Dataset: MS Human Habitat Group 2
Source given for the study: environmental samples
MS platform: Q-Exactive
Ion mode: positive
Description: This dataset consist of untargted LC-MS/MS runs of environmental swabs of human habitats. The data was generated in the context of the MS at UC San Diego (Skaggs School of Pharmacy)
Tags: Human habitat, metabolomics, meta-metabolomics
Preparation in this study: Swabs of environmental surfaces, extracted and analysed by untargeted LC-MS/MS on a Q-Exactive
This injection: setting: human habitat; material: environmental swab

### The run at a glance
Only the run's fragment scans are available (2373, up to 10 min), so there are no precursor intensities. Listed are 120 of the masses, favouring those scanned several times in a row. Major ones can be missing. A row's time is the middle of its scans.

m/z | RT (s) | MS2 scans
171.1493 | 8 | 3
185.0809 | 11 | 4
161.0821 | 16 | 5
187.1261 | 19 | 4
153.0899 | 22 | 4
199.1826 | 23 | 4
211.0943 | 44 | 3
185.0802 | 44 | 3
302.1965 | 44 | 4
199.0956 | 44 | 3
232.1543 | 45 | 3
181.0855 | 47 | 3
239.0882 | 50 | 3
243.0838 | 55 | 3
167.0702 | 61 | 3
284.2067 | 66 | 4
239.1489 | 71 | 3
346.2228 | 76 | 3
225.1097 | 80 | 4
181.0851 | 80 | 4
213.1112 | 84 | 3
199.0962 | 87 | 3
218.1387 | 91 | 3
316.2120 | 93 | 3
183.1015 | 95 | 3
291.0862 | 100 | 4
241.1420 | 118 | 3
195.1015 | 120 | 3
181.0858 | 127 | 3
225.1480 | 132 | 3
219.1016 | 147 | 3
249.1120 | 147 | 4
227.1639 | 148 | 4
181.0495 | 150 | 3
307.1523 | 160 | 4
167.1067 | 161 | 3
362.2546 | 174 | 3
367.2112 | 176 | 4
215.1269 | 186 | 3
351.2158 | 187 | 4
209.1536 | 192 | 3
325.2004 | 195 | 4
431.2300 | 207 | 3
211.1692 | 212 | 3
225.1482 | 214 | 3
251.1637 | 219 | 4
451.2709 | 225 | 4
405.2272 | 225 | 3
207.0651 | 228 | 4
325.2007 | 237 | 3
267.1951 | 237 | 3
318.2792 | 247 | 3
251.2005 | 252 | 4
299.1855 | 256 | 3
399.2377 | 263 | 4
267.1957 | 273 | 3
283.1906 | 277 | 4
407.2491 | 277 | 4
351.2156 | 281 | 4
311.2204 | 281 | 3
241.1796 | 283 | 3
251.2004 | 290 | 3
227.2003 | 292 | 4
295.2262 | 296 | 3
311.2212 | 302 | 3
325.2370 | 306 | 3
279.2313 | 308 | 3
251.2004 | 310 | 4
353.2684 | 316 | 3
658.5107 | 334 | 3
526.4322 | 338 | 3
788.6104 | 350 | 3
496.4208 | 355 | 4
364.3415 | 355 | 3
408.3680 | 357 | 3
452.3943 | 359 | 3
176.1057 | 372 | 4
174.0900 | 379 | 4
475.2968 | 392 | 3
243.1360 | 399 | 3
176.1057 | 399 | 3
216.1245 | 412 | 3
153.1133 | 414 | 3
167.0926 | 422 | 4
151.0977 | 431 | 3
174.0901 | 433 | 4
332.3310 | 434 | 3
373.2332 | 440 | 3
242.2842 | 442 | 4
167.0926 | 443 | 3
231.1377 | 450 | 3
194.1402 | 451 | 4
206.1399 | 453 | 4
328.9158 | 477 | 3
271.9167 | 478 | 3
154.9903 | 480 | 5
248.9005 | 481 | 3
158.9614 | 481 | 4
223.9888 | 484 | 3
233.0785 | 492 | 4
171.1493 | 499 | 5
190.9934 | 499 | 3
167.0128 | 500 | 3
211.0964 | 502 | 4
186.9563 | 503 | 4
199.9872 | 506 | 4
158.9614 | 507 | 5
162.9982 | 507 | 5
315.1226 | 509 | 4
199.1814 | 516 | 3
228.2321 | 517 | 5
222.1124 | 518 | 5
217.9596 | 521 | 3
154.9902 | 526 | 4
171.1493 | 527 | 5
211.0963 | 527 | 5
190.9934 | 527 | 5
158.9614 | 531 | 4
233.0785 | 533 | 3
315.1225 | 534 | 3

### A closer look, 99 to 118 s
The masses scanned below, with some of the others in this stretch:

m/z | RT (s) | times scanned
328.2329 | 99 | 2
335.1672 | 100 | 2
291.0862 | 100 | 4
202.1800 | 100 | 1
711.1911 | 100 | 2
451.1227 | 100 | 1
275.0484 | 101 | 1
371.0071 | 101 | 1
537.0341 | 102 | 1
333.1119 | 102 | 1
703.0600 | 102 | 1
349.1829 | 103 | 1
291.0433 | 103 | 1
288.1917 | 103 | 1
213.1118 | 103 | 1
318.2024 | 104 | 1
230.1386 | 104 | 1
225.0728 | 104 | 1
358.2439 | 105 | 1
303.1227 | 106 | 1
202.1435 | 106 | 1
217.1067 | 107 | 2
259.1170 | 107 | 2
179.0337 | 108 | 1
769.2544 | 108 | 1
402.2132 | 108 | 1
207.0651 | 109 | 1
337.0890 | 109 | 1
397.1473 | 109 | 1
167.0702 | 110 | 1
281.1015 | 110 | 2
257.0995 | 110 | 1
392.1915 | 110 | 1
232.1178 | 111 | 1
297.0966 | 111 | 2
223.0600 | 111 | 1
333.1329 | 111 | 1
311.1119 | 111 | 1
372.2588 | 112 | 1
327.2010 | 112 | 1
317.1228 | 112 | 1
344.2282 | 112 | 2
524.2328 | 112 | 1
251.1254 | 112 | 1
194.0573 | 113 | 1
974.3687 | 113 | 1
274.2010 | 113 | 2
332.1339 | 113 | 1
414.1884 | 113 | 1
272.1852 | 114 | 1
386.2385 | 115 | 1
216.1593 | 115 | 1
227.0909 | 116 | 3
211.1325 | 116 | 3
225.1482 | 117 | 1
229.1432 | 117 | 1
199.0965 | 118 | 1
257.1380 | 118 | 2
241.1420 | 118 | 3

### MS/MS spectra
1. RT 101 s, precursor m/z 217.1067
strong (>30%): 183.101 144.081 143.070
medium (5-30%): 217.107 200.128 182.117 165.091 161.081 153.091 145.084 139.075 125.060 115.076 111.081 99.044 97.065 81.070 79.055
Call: Ion formula probably C10H17O5+. A better scan would help confirm this.

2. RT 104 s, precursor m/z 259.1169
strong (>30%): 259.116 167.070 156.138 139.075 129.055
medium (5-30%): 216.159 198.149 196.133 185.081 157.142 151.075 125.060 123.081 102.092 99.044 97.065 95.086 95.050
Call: Losses from the precursor: C6H10O5 to 97.065. Low-mass fragments fit 129.055 C6H9O3+, 125.060 C7H9O2+, 102.092 C5H12NO+, 99.044 C5H7O2+, 97.065 C6H9O+, 95.086 C7H11+, 95.050 C6H7O+. No confident formula. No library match.

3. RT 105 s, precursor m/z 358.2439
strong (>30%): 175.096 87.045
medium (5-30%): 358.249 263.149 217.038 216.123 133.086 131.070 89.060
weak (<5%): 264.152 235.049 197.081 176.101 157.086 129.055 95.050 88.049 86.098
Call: Low-mass fragments fit 131.070 C6H11O3+, 89.060 C4H9O2+, 87.045 C4H7O2+. No confident formula. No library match.

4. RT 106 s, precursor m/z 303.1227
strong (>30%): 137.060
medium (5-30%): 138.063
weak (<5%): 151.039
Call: Likely formula C17H18O5 ([M+H]+, ion C17H19O5+).
Fragment ions:
  137.060 C8H9O2+

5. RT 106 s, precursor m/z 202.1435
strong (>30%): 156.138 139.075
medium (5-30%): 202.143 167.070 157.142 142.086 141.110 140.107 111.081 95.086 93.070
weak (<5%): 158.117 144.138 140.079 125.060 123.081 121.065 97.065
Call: Likely formula C10H19NO3 ([M+H]+, ion C10H20NO3+). Class: Carboxylic acids and derivatives.
Fragment ions:
  202.143 C10H20NO3+ (precursor)
  156.138 C9H18NO+ (CH2O2 lost)
  142.086 C7H12NO2+ (C3H8O lost)
  140.107 C8H14NO+ (C2H6O2 lost)
  139.075 C8H11O2+
  111.081 C7H11O+ (C3H9NO2 lost)
  95.086 C7H11+
  93.070 C7H9+

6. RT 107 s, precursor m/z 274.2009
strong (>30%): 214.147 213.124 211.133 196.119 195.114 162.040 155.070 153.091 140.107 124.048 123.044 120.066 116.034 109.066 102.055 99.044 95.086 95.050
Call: Ion formula probably C14H28NO4+. A better scan would help confirm this. Some main peaks are unassigned, so the spectrum may be mixed.

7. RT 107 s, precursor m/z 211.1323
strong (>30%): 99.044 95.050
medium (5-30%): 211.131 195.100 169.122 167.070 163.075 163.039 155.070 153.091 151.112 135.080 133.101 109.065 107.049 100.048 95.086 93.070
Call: Ion formula C12H19O3+; adduct and structure open.
Fragment ions:
  211.131 C12H19O3+ (precursor)
  169.122 C10H17O2+ (C2H2O lost)
  167.070 C9H11O3+ (C3H8 lost)
  163.075 C10H11O2+
  155.070 C8H11O3+ (C4H8 lost)
  153.091 C9H13O2+ (C3H6O lost)
  151.112 C10H15O+ (C2H4O2 lost)
  135.080 C9H11O+ (C3H8O2 lost)
  133.101 C10H13+ (C2H6O3 lost)
  109.065 C7H9O+
  107.049 C7H7O+
  99.044 C5H7O2+
  95.086 C7H11+
  95.050 C6H7O+
  93.070 C7H9+

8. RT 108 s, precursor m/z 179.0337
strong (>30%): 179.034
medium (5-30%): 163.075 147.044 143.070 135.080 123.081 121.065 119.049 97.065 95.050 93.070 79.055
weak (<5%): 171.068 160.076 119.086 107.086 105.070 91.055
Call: Likely formula C9H6O4 ([M+H]+, ion C9H7O4+).

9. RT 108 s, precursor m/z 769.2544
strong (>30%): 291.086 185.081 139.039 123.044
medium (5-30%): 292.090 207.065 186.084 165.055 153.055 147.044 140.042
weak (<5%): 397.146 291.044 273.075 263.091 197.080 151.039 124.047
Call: Ion formula probably C35H45O19+.
Fragment ions:
  291.086 C15H15O6+
  207.065 C11H11O4+
  185.081 C9H13O4+
  165.055 C9H9O3+
  153.055 C8H9O3+
  147.044 C9H7O2+
  139.039 C7H7O3+
  123.044 C7H7O2+

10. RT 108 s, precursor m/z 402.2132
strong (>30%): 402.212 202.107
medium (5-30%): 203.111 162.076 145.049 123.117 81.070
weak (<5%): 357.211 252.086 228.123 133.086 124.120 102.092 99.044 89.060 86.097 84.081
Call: Likely formula C19H31NO8 ([M+H]+, ion C19H32NO8+). Class: Carboxylic acids and derivatives.
Chance of each structure for C19H31NO8 [M+H]+:
  CC1(C)CC(OC(=O)CCC(=O)O)CC(C)(C)N1CCOC(=O)CCC(=O)O (in silico): 0.22
  other: 0.78
Fragment ions:
  402.212 C19H32NO8+ (precursor)
  228.123 C11H18NO4+
  202.107 C9H16NO4+
  162.076 C6H12NO4+
  145.049 C6H9O4+
  123.117 C9H15+
  84.081 C5H10N+
  81.070 C6H9+

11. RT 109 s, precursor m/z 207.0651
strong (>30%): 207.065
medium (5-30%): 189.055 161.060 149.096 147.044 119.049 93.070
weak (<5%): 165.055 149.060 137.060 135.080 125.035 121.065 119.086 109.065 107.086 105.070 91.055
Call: Ion formula C11H11O4+; adduct and structure open.
Fragment ions:
  207.065 C11H11O4+ (precursor)
  189.055 C11H9O3+ (H2O lost)
  165.055 C9H9O3+ (C2H2O lost)
  161.060 C10H9O2+ (CH2O2 lost)
  149.060 C9H9O2+ (C2H2O2 lost)
  147.044 C9H7O2+ (C2H4O2 lost)
  137.060 C8H9O2+ (C3H2O2 lost)
  135.080 C9H11O+ (C2O3 lost)
  121.065 C8H9O+ (C3H2O3 lost)
  119.086 C9H11+ (C2O4 lost)
  119.049 C8H7O+ (C3H4O3 lost)
  109.065 C7H9O+ (C4H2O3 lost)
  107.086 C8H11+ (C3O4 lost)
  105.070 C8H9+
  93.070 C7H9+
  91.055 C7H7+

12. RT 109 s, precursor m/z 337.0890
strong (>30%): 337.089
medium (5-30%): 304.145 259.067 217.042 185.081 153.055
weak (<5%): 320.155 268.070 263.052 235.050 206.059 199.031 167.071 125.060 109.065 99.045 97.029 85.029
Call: Low-mass fragments fit 153.055 C8H9O3+, 125.060 C7H9O2+, 109.065 C7H9O+, 99.045 C5H7O2+, 97.029 C5H5O2+, 85.029 C4H5O2+. No confident formula. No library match.

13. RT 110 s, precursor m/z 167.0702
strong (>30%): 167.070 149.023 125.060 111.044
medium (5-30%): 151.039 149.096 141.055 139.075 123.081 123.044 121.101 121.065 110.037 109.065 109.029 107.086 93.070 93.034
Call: Ion formula C9H11O3+; adduct and structure open.
Fragment ions:
  167.070 C9H11O3+ (precursor)
  151.039 C8H7O3+ (CH4 lost)
  141.055 C7H9O3+ (C2H2 lost)
  139.075 C8H11O2+ (CO lost)
  125.060 C7H9O2+ (C2H2O lost)
  123.044 C7H7O2+ (C2H4O lost)
  121.065 C8H9O+ (CH2O2 lost)
  111.044 C6H7O2+ (C3H4O lost)
  109.065 C7H9O+ (C2H2O2 lost)
  109.029 C6H5O2+ (C3H6O lost)
  93.070 C7H9+ (C2H2O3 lost)
  93.034 C6H5O+ (C3H6O2 lost)

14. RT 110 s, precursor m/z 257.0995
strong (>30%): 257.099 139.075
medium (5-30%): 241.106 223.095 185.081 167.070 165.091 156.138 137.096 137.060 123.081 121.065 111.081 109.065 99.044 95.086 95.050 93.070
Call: Low-mass fragments fit 121.065 C8H9O+, 111.081 C7H11O+, 99.044 C5H7O2+, 95.086 C7H11+, 95.050 C6H7O+, 93.070 C7H9+. No confident formula. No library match.

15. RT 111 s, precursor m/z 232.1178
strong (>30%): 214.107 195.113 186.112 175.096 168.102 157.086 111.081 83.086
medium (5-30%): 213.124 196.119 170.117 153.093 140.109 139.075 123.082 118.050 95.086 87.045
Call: C10H17NO5, [M+H]+: Suberyl glycine or an isomer (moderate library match). O=C(O)CCCCCCC(O)=NCC(=O)O. (Organic acids and derivatives > Carboxylic acids and derivatives).
Fragment ions:
  214.107 C10H16NO4+ (H2O lost)
  186.112 C9H16NO3+ (CH2O2 lost)
  175.096 C8H15O4+ (C2H3NO lost)
  168.102 C9H14NO2+ (CH2O2 + H2O lost)
  157.086 C8H13O3+ (C2H5NO2 lost)
  139.075 C8H11O2+ (C2H7NO3 lost)
  111.081 C7H11O+
  95.086 C7H11+
  83.086 C6H11+

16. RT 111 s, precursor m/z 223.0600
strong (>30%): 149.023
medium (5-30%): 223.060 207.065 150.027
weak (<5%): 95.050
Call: Ion formula C11H11O5+; adduct and structure open.
Fragment ions:
  223.060 C11H11O5+ (precursor)
  149.023 C8H5O3+ (C3H6O2 lost)

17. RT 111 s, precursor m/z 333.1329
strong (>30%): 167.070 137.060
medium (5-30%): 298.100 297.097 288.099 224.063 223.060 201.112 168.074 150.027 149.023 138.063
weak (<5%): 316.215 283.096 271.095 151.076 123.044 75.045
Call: Ion formula C18H21O6+; adduct and structure open.
Fragment ions:
  288.099 C16H16O5+•
  223.060 C11H11O5+
  201.112 C10H17O4+
  167.070 C9H11O3+
  149.023 C8H5O3+
  137.060 C8H9O2+

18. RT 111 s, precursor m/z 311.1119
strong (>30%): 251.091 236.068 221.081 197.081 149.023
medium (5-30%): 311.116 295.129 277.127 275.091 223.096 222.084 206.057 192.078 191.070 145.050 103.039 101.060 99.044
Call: Ion formula C15H19O7+; adduct and structure open.
Fragment ions:
  311.116 C15H19O7+ (precursor)
  275.091 C15H15O5+ (2 H2O lost)
  251.091 C13H15O5+ (C2H4O2 lost)
  236.068 C12H12O5+•
  223.096 C12H15O4+ (C3H4O3 lost)
  221.081 C12H13O4+ (C3H6O3 lost)
  206.057 C11H10O4+•
  197.081 C10H13O4+
  192.078 C11H12O3+•
  191.070 C11H11O3+
  149.023 C8H5O3+
  145.050 C6H9O4+
  103.039 C4H7O3+
  101.060 C5H9O2+
  99.044 C5H7O2+

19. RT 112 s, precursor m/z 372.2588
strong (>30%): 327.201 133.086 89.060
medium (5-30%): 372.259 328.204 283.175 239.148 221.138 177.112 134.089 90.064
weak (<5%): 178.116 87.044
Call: Likely formula C16H34O8 ([M+NH4]+, ion C16H38NO8+). Class: Organooxygen compounds.
Chance of each structure for C16H34O8 [M+NH4]+:
  CCOCCOCCOCCOCCOCCOCCOCCO: 0.20
  other: 0.80
Fragment ions:
  372.259 C16H38NO8+ (precursor)
  327.201 C14H31O8+ (C2H7N lost)
  283.175 C12H27O7+ (C4H11NO lost)
  239.148 C10H23O6+
  177.112 C8H17O4+
  133.086 C6H13O3+
  89.060 C4H9O2+

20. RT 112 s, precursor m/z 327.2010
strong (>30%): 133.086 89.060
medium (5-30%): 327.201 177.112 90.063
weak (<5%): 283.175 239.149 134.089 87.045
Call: Ion formula C14H31O8+; adduct and structure open. Class: Organooxygen compounds.
Fragment ions:
  327.201 C14H31O8+ (precursor)
  177.112 C8H17O4+
  133.086 C6H13O3+
  89.060 C4H9O2+

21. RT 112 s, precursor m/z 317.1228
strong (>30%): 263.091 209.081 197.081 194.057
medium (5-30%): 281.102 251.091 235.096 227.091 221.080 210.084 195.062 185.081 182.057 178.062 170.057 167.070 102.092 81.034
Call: Likely formula C14H20O8 ([M+H]+, ion C14H21O8+).
Fragment ions:
  281.102 C14H17O6+ (2 H2O lost)
  263.091 C14H15O5+ (3 H2O lost)
  251.091 C13H15O5+
  235.096 C13H15O4+
  227.091 C11H15O5+ (C3H6O3 lost)
  221.080 C12H13O4+
  209.081 C11H13O4+
  197.081 C10H13O4+
  194.057 C10H10O4+•
  185.081 C9H13O4+
  182.057 C9H10O4+•
  178.062 C10H10O3+•
  170.057 C8H10O4+•
  167.070 C9H11O3+
  81.034 C5H5O+

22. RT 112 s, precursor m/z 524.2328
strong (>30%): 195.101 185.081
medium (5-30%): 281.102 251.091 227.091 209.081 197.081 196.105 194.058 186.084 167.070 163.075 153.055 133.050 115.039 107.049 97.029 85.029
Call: Likely formula C22H34O13 ([M+NH4]+, ion C22H38NO13+).
Fragment ions:
  281.102 C14H17O6+
  251.091 C13H15O5+
  227.091 C11H15O5+
  209.081 C11H13O4+
  197.081 C10H13O4+
  195.101 C11H15O3+
  185.081 C9H13O4+
  167.070 C9H11O3+
  163.075 C10H11O2+
  153.055 C8H9O3+
  133.050 C5H9O4+
  115.039 C5H7O3+
  107.049 C7H7O+
  97.029 C5H5O2+
  85.029 C4H5O2+

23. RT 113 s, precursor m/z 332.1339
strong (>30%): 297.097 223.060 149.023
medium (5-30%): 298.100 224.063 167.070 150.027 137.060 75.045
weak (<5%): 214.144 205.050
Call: Ion formula C14H22NO8+; adduct and structure open. Class: Benzene and substituted derivatives.
Fragment ions:
  297.097 C14H17O7+ (H2O + NH3 lost)
  223.060 C11H11O5+
  205.050 C11H9O4+
  167.070 C9H11O3+
  149.023 C8H5O3+
  137.060 C8H9O2+
  75.045 C3H7O2+

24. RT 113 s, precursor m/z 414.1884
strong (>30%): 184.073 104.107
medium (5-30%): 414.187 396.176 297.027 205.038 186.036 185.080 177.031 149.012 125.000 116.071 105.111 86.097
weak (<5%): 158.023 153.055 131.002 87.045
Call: Tentatively the lipid LPC 8:1;O2 (C16H32NO9P, [M+H]+).
Fragment ions:
  414.187 C16H33NO9P+ (precursor)
  185.080 C9H13O4+
  184.073 C5H15NO4P+
  177.031 C6H10O4P+
  153.055 C8H9O3+
  125.000 C2H6O4P+
  116.071 C5H10NO2+
  104.107 C5H14NO+
  87.045 C4H7O2+
  86.097 C5H12N+

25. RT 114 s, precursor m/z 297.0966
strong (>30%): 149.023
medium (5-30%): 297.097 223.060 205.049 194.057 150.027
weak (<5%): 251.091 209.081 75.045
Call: Ion formula C14H17O7+; adduct and structure open. Class: Benzene and substituted derivatives.
Fragment ions:
  297.097 C14H17O7+ (precursor)
  223.060 C11H11O5+ (C3H6O2 lost)
  205.049 C11H9O4+ (C3H8O3 lost)
  149.023 C8H5O3+
  75.045 C3H7O2+

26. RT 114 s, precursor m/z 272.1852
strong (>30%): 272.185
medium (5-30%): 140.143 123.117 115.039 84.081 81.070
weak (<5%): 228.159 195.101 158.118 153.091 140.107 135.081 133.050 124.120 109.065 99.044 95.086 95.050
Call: Likely formula C14H25NO4 ([M+H]+, ion C14H26NO4+).
Chance of each structure for C14H25NO4 [M+H]+:
  CC1(C)CC(OC(=O)CCCC(=O)O)CC(C)(C)N1: 0.39
  COC(=O)CCC(=O)OC1CC(C)(C)NC(C)(C)C1: 0.24
  CC(CC(=O)OC1CC(C)(C)NC(C)(C)C1)C(=O)O: 0.05
  other: 0.32
Fragment ions:
  272.185 C14H26NO4+ (precursor)
  228.159 C12H22NO3+ (C2H4O lost)
  158.118 C8H16NO2+
  153.091 C9H13O2+
  140.143 C9H18N+
  140.107 C8H14NO+
  135.081 C9H11O+
  133.050 C5H9O4+
  123.117 C9H15+
  115.039 C5H7O3+
  109.065 C7H9O+
  99.044 C5H7O2+
  95.086 C7H11+
  95.050 C6H7O+
  84.081 C5H10N+
  81.070 C6H9+

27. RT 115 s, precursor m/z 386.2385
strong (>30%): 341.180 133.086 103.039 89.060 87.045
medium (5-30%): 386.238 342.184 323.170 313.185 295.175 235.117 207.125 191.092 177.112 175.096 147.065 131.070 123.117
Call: Likely formula C16H32O9 ([M+NH4]+, ion C16H36NO9+).
Chance of each structure for C16H32O9 [M+NH4]+:
  CCOC(=O)COCCOCCOCCOCCOCCOCCO: 0.14
  other: 0.86
Fragment ions:
  386.238 C16H36NO9+ (precursor)
  341.180 C14H29O9+ (C2H7N lost)
  323.170 C14H27O8+
  313.185 C13H29O8+ (C3H7NO lost)
  295.175 C13H27O7+ (C3H9NO2 lost)
  191.092 C8H15O5+
  177.112 C8H17O4+
  175.096 C8H15O4+
  147.065 C6H11O4+
  133.086 C6H13O3+
  131.070 C6H11O3+
  123.117 C9H15+
  103.039 C4H7O3+
  89.060 C4H9O2+
  87.045 C4H7O2+

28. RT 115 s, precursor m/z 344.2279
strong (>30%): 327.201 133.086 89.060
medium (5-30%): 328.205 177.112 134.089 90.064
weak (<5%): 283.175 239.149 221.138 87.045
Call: heptaethylene glycol, OCCOCCOCCOCCOCCOCCOCCO; C14H30O8, [M+NH4]+. No standard was run. Class: Organooxygen compounds.
Chance of each structure for C14H30O8 [M+NH4]+:
  heptaethylene glycol, OCCOCCOCCOCCOCCOCCOCCO: 0.96
  other: 0.04
Fragment ions:
  327.201 C14H31O8+ (NH3 lost)
  177.112 C8H17O4+
  133.086 C6H13O3+
  89.060 C4H9O2+

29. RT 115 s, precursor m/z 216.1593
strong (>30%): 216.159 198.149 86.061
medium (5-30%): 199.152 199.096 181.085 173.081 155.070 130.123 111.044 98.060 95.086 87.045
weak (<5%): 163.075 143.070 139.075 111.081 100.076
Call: Likely formula C11H21NO3 ([M+H]+, ion C11H22NO3+). Class: Carboxylic acids and derivatives.
Fragment ions:
  216.159 C11H22NO3+ (precursor)
  198.149 C11H20NO2+ (H2O lost)
  130.123 C7H16NO+ (C4H6O2 lost)
  111.044 C6H7O2+
  98.060 C5H8NO+
  95.086 C7H11+
  87.045 C4H7O2+
  86.061 C4H8NO+

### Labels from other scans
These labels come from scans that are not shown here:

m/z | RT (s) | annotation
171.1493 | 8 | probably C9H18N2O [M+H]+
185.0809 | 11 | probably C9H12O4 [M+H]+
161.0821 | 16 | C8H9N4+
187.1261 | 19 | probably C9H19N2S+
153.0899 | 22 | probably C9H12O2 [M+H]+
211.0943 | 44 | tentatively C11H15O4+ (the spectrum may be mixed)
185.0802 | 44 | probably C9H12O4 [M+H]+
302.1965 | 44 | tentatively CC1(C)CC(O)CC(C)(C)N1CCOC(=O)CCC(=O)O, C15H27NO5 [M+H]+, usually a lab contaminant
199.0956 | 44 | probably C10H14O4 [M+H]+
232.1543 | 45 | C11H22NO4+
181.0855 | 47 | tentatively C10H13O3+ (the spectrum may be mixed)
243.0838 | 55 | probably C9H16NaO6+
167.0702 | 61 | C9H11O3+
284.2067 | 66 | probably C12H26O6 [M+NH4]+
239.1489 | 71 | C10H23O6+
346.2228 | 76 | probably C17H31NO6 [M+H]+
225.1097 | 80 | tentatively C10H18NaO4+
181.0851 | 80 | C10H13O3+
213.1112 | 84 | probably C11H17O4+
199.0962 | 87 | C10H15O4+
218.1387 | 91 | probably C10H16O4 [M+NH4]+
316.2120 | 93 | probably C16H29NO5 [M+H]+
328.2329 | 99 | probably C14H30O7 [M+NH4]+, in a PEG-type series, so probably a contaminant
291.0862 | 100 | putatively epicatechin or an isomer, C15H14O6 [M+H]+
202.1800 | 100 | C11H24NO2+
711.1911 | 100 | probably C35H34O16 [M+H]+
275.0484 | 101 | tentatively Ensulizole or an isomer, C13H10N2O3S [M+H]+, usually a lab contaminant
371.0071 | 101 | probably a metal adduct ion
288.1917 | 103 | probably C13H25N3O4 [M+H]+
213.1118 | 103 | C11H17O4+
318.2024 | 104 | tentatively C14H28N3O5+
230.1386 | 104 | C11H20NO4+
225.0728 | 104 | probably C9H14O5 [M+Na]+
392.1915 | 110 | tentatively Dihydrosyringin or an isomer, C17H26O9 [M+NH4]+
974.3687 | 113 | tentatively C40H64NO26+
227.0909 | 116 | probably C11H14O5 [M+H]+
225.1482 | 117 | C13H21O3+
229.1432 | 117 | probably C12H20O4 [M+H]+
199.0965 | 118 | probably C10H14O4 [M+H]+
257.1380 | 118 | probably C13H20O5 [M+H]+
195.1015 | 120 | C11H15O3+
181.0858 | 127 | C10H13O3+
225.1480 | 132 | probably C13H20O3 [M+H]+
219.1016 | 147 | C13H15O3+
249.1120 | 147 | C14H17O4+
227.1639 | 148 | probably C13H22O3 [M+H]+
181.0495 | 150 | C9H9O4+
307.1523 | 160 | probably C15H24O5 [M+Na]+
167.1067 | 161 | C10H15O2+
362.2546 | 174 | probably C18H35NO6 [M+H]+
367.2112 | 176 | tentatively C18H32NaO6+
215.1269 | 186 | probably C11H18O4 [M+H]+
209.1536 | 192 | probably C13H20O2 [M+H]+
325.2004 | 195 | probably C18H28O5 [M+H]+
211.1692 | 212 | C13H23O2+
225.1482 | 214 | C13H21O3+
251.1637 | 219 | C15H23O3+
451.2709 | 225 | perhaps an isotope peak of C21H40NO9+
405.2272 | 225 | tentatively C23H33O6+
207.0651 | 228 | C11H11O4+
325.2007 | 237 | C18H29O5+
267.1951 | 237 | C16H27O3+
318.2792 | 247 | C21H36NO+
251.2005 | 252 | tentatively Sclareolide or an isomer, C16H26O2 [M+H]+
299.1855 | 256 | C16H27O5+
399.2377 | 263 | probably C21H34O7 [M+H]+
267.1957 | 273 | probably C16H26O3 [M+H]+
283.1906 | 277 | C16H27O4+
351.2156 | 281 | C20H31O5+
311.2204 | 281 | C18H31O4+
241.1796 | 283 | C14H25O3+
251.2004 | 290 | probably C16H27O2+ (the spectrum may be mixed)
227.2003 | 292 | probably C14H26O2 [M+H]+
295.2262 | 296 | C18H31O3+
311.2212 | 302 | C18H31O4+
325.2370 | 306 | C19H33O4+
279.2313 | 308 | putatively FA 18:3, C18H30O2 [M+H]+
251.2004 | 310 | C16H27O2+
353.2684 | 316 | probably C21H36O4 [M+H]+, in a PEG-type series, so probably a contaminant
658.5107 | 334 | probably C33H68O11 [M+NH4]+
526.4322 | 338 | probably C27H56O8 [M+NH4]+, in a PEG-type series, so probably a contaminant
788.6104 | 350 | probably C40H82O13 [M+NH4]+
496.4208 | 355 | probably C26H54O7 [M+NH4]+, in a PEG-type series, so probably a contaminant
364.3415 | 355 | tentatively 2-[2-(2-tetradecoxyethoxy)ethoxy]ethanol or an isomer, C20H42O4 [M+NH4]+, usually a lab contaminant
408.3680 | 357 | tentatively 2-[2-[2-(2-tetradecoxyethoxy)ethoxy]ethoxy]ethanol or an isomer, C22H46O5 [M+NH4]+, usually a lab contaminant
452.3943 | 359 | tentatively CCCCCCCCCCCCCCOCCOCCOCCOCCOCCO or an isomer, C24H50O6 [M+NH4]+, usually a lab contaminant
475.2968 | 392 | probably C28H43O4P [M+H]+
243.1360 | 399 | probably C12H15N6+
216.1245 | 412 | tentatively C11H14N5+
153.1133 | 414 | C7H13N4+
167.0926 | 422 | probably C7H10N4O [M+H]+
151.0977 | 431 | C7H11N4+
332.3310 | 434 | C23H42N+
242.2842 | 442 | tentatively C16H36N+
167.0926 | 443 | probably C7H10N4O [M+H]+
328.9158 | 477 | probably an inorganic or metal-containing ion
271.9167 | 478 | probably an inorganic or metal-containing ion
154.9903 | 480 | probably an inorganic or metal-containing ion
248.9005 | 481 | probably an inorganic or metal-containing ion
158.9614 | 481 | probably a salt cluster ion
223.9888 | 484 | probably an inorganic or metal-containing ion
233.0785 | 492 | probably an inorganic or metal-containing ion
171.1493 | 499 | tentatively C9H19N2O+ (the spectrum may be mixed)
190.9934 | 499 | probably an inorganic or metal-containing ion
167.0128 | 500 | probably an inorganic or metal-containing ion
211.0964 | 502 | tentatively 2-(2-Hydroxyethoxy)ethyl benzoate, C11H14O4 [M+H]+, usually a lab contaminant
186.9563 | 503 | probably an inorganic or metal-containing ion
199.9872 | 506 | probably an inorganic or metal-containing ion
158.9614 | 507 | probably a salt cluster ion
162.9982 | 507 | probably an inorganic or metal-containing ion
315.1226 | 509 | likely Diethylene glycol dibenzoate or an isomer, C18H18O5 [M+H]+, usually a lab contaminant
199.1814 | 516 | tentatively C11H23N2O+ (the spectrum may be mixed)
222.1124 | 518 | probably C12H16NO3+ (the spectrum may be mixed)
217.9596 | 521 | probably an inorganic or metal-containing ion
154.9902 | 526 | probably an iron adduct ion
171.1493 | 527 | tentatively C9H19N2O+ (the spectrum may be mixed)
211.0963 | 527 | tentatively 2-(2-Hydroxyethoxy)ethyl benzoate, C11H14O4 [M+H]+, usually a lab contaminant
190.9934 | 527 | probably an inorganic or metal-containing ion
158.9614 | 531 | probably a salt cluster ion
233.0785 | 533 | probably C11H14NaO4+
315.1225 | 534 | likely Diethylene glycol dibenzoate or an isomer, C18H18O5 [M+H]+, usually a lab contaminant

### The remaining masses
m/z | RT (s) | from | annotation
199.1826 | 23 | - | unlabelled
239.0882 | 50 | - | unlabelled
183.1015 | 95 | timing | probably [M+H-H2O]+ of the molecule that gives 218.1387 (C10H16O4)
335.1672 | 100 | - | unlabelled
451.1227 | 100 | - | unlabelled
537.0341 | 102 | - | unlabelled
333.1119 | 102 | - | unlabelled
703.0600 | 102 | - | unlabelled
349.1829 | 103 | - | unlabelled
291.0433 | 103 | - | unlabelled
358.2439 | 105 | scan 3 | unlabelled
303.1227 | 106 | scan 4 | probably C17H18O5 [M+H]+
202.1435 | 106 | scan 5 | probably C10H19NO3 [M+H]+
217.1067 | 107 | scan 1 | tentatively C10H17O5+
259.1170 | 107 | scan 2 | unlabelled
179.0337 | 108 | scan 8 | probably C9H6O4 [M+H]+
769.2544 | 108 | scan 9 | tentatively C35H45O19+
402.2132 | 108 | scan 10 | probably C19H31NO8 [M+H]+
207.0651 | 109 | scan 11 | C11H11O4+
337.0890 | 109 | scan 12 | unlabelled
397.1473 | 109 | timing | probably [M+Na]+ of the molecule that gives 392.1915 (tentatively Dihydrosyringin or an isomer)
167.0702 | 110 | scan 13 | C9H11O3+
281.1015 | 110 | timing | probably [M+H-2H2O]+ of the molecule that gives 317.1228 (C14H20O8)
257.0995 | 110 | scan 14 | unlabelled
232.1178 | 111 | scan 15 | tentatively Suberyl glycine or an isomer, C10H17NO5 [M+H]+
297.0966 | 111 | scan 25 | C14H17O7+
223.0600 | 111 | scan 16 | C11H11O5+
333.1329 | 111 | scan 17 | C18H21O6+
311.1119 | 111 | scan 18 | C15H19O7+
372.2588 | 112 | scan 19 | probably C16H34O8 [M+NH4]+, in a PEG-type series, so probably a contaminant
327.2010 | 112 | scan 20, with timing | probably [M+H]+ of the molecule that gives 344.2282 (heptaethylene glycol), usually a lab contaminant
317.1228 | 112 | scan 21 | probably C14H20O8 [M+H]+
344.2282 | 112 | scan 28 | heptaethylene glycol, C14H30O8 [M+NH4]+, usually a lab contaminant
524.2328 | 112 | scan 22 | probably C22H34O13 [M+NH4]+
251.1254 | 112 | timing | probably [M+Na]+ of the molecule that gives 229.1432 (C12H20O4)
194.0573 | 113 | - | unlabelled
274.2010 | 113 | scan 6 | tentatively C14H28NO4+ (the spectrum may be mixed)
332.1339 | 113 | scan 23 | C14H22NO8+
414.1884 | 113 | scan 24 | tentatively LPC 8:1;O2, C16H32NO9P [M+H]+
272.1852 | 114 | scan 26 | probably C14H25NO4 [M+H]+
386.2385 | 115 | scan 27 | probably C16H32O9 [M+NH4]+
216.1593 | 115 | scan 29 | probably C11H21NO3 [M+H]+
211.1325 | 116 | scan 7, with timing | probably [M+H-H2O]+ of the molecule that gives 229.1432 (C12H20O4)
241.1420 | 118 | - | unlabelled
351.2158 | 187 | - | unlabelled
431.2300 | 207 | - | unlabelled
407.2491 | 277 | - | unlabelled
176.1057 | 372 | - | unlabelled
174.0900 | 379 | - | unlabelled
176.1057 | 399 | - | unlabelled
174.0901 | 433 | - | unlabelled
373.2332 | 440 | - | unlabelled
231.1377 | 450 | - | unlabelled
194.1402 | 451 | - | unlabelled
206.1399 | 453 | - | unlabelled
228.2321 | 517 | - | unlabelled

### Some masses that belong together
- At 91 s, 2 masses probably come from one molecule, C10H16O4: 218.1387 [M+NH4]+ and 183.1015 [M+H-H2O]+.
- At 110 s, 2 masses probably come from one molecule, tentatively Dihydrosyringin or an isomer (C17H26O9): 392.1915 [M+NH4]+ and 397.1473 [M+Na]+.
- At 112 s, 2 masses probably come from one molecule, C14H20O8: 317.1228 [M+H]+ and 281.1015 [M+H-2H2O]+.
- At 112 s, 2 masses probably come from one molecule, heptaethylene glycol (C14H30O8), usually a lab contaminant: 344.2282 [M+NH4]+ and 327.2010 [M+H]+.
- At 117 s, 3 masses probably come from one molecule, C12H20O4: 229.1432 [M+H]+, 251.1254 [M+Na]+ and 211.1325 [M+H-H2O]+.